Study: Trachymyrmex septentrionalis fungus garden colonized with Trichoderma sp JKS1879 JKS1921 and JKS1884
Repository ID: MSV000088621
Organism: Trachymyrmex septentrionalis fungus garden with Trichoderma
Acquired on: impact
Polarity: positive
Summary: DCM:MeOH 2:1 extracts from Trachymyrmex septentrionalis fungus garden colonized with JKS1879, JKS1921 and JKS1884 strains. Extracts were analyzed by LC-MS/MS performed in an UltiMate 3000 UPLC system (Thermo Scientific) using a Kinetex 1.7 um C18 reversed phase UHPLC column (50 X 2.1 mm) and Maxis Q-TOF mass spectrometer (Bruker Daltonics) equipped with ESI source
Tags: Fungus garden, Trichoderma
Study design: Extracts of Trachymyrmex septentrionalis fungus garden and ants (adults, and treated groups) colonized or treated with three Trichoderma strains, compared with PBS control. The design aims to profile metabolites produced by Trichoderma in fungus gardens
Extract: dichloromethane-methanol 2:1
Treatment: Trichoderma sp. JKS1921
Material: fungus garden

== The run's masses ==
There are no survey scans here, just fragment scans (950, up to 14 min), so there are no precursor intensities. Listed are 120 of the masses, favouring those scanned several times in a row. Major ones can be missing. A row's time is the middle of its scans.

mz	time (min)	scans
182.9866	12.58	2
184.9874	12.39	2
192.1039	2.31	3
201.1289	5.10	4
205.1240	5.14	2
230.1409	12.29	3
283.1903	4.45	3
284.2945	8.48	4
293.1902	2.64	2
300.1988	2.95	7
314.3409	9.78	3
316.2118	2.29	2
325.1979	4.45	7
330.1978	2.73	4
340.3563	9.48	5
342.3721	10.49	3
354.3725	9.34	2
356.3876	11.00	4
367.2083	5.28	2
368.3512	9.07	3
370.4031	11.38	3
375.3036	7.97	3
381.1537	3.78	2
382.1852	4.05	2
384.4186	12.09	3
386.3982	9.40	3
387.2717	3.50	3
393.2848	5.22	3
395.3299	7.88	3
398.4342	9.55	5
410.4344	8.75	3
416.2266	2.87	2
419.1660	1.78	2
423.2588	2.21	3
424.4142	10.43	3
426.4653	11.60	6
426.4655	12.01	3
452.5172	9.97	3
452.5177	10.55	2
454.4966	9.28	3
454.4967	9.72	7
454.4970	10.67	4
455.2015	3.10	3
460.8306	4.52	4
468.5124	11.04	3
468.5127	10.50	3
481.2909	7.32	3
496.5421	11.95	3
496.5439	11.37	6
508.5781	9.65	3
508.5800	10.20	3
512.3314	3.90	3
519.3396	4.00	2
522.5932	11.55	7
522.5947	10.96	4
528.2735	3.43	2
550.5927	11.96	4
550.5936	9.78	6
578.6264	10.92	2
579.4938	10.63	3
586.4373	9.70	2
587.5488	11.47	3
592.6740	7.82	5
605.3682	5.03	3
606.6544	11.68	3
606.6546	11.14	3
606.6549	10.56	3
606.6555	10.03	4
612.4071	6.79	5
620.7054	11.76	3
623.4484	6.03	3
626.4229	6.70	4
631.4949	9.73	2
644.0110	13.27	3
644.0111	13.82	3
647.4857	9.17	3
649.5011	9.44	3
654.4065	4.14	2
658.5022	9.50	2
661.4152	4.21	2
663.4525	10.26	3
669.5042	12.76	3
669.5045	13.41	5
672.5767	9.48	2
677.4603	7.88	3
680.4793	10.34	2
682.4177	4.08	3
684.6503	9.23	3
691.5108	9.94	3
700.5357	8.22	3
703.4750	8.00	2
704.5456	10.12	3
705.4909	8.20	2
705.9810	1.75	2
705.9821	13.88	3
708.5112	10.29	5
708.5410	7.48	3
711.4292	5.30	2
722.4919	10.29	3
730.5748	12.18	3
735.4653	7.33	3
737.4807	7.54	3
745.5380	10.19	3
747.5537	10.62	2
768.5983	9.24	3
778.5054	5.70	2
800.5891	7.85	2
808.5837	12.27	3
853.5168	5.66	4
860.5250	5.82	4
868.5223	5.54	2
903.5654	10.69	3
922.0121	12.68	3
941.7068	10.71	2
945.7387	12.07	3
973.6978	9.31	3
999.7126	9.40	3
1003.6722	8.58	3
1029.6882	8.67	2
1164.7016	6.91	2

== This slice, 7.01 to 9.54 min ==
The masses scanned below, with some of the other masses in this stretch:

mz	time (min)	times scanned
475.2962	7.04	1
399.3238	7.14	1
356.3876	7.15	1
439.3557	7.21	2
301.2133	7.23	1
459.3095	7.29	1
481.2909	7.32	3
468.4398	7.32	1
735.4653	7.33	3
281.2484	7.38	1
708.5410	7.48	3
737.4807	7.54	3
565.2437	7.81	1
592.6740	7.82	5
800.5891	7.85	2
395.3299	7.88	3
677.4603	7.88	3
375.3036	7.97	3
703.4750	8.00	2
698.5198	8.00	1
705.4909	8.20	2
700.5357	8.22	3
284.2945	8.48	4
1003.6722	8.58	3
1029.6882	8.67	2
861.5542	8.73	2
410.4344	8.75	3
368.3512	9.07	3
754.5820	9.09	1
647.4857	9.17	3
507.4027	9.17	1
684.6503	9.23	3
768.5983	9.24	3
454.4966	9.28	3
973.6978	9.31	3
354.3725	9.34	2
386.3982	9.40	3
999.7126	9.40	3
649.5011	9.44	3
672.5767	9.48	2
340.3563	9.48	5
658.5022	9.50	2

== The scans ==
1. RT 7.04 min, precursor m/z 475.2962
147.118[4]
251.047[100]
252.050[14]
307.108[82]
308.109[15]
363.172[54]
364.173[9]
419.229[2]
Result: Ion C28H44O4P+, likely [M+H]+ of C28H43O4P; structure open.
Peak assignments: 251.047: C12H12O4P+; 363.172: C20H28O4P+

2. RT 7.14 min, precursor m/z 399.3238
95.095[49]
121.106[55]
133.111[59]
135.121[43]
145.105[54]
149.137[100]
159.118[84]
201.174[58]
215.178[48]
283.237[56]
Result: Best ion formula, uncertain: C27H43O2+. Some main peaks are unassigned, so the spectrum may be mixed.

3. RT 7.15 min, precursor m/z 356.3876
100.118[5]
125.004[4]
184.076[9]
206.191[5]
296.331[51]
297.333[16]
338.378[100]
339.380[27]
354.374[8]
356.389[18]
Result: Ion C23H50NO+, likely [M+H]+ of C23H49NO; structure open.
Peak assignments: 296.331: C20H42N+; 338.378: C23H48N+; 356.389: C23H50NO+ precursor

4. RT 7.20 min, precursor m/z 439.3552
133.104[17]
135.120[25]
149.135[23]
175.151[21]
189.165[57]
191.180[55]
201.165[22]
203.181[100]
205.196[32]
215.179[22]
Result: Ion formula C30H47O2+; adduct and structure open. Likely class: Prenol lipids.
Peak assignments: 189.165: C14H21+; 191.180: C14H23+; 201.165: C15H21+; 203.181: C15H23+; 205.196: C15H25+; 215.179: C16H23+

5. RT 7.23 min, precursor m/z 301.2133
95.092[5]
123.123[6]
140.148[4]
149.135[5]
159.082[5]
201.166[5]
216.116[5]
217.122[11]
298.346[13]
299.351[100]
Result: Ion formula C18H30NaO2+; adduct and structure open. This ion alone may not settle the call. Some main peaks are unassigned, so the spectrum may be mixed.

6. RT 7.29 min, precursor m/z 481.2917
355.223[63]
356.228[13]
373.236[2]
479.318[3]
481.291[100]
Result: Best ion formula, uncertain: C28H42NaO5+. A better scan would help confirm this.

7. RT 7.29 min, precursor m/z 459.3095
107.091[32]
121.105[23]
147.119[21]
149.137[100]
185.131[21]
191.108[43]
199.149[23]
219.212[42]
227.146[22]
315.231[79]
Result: Not annotated.

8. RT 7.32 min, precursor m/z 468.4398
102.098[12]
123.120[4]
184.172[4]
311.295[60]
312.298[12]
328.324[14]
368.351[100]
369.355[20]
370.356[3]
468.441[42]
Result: Tentatively CCCCCCCCCCCCCCCCCC(=O)OCCN1C(C)(C)CC(O)CC1(C)C or a related isomer (C29H57NO3, [M+H]+).
Peak assignments: 184.172: C11H22NO+; 311.295: C20H39O2+; 328.324: C20H42NO2+; 368.351: C23H46NO2+; 468.441: C29H58NO3+ precursor

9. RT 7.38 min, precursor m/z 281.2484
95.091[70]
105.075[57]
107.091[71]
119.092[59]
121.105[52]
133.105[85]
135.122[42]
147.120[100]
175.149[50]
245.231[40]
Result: Ion formula C18H33O2+; adduct and structure open. A better scan would help confirm this. Some main peaks are unassigned, so the spectrum may be mixed.

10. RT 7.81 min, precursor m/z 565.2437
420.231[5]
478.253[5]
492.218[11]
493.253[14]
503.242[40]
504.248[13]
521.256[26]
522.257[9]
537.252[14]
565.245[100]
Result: Mass differences fit CO to 537.252, CO2 to 521.256.

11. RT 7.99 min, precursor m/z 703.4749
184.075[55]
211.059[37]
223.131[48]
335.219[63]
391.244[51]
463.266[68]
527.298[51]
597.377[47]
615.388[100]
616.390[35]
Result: Unassigned.

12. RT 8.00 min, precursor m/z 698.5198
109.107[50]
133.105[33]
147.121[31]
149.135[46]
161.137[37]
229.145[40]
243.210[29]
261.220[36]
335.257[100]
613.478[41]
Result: Small ions: 149.135 C11H17+.

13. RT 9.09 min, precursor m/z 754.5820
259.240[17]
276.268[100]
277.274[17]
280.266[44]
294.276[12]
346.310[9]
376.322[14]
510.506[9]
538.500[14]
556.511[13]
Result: Ion formula C43H80NO9+; adduct and structure open.
Peak assignments: 276.268: C19H34N+; 280.266: C18H34NO+; 346.310: C23H40NO+; 376.322: C24H42NO2+; 510.506: C36H64N+; 556.511: C37H66NO2+

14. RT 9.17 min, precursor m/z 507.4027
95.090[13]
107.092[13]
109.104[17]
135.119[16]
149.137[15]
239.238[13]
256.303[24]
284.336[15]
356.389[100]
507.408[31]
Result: Best ion formula, uncertain: C31H55O5+. A better scan would help confirm this.

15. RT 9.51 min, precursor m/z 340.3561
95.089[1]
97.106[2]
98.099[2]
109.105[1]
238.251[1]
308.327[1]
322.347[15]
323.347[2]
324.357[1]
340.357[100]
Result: Ion C22H46NO+, likely [M+H]+ of C22H45NO; structure open.
Peak assignments: 322.347: C22H44N+; 340.357: C22H46NO+ precursor
Ranked candidates for C22H45NO [M+H]+: 28% 2-[[(Z)-icos-11-enyl]amino]ethanol, CCCCCCCCC=CCCCCCCCCCCNCCO; 6% 3-(nonadec-1-enylamino)propan-1-ol, CCCCCCCCCCCCCCCCCC=CNCCCO; 3% CCCCCCCCCCCCCCCCC1CCC(O)C(C)N1 (in silico); 63% not listed

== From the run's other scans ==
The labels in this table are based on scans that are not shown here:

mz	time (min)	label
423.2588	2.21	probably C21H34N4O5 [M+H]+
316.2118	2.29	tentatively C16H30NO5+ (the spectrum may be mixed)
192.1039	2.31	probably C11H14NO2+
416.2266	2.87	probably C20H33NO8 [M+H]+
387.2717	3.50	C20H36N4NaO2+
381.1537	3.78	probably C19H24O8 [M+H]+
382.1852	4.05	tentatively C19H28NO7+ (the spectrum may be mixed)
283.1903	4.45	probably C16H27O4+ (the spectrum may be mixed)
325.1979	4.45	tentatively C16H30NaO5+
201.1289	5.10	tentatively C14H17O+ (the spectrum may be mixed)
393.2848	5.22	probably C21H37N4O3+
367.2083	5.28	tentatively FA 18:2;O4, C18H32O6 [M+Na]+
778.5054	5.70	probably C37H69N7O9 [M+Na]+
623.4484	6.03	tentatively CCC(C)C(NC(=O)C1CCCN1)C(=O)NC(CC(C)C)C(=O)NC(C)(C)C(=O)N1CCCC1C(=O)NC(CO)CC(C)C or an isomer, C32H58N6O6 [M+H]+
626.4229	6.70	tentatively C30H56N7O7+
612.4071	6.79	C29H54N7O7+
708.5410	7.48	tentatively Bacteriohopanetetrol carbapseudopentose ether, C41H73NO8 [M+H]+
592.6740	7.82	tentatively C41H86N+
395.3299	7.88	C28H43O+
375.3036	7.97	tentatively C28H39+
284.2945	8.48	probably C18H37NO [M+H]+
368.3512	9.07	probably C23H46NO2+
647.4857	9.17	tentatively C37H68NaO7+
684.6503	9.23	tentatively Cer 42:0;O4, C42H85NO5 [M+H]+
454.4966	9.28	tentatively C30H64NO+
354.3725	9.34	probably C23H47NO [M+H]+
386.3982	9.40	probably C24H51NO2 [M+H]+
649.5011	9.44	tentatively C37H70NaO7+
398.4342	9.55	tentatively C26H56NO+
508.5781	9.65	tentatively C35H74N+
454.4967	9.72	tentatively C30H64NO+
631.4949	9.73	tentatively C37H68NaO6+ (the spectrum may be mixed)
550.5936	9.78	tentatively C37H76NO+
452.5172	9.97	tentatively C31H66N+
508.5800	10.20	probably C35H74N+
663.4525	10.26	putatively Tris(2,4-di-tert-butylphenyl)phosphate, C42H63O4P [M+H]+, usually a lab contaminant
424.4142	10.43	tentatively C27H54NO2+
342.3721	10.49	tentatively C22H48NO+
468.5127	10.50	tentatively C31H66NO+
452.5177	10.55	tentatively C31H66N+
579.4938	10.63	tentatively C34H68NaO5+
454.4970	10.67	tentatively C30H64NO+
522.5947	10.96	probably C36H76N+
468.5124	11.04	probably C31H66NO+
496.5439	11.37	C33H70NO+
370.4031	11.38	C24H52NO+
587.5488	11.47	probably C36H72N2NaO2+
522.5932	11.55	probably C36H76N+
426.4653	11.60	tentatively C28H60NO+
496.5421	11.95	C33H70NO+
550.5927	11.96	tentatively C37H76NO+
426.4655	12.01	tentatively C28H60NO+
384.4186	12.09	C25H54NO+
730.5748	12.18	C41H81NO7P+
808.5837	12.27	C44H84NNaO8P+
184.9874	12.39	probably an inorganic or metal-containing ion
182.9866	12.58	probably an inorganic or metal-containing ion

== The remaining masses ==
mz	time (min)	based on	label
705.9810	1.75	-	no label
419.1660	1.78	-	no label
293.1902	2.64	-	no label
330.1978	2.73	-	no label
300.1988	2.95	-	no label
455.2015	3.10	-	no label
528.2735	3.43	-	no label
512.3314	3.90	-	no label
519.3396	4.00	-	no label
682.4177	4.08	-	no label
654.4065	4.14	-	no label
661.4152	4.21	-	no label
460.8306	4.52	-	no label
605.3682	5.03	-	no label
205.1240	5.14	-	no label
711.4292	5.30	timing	probably [2M+Na]+ of the molecule that gives 367.2083 (tentatively FA 18:2;O4)
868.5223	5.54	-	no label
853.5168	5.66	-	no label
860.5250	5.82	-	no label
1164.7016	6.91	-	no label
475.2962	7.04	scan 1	probably C28H43O4P [M+H]+
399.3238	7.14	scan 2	tentatively C27H43O2+ (the spectrum may be mixed)
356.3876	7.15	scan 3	probably C23H49NO [M+H]+
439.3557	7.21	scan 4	C30H47O2+
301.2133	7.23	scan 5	probably C18H30NaO2+ (the spectrum may be mixed)
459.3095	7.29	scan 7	no label
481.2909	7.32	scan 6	tentatively C28H42NaO5+
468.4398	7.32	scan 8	tentatively CCCCCCCCCCCCCCCCCC(=O)OCCN1C(C)(C)CC(O)CC1(C)C or an isomer, C29H57NO3 [M+H]+, usually a lab contaminant
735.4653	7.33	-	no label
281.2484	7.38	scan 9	probably C18H33O2+ (the spectrum may be mixed)
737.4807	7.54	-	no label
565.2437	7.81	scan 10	no label
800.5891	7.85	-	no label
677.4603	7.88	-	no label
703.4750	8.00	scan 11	no label
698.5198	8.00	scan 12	no label
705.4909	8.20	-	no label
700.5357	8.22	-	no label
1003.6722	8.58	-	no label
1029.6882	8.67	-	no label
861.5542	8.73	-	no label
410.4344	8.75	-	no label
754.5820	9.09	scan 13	C43H80NO9+
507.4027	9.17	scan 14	tentatively C31H55O5+
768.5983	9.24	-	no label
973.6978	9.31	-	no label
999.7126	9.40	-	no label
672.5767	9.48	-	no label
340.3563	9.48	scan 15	probably C22H45NO [M+H]+
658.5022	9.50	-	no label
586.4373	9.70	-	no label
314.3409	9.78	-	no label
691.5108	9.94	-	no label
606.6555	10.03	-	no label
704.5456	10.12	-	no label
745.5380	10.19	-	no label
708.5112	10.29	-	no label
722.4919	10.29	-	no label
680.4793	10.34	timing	probably [M+NH4]+ of the molecule that gives 663.4525 (putatively Tris(2,4-di-tert-butylphenyl)phosphate), usually a lab contaminant
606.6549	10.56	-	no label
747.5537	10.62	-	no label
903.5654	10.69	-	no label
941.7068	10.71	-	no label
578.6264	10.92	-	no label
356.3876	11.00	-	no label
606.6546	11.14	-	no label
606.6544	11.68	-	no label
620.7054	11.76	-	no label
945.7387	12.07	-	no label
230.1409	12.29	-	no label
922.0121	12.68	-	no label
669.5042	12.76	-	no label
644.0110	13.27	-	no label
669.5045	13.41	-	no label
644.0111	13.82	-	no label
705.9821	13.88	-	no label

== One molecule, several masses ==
- At 5.28 min, 2 masses probably come from one molecule, tentatively FA 18:2;O4 (C18H32O6): 367.2083 [M+Na]+ and 711.4292 [2M+Na]+.
- At 10.26 min, 2 masses probably come from one molecule, putatively Tris(2,4-di-tert-butylphenyl)phosphate (C42H63O4P), usually a lab contaminant: 663.4525 [M+H]+ and 680.4793 [M+NH4]+.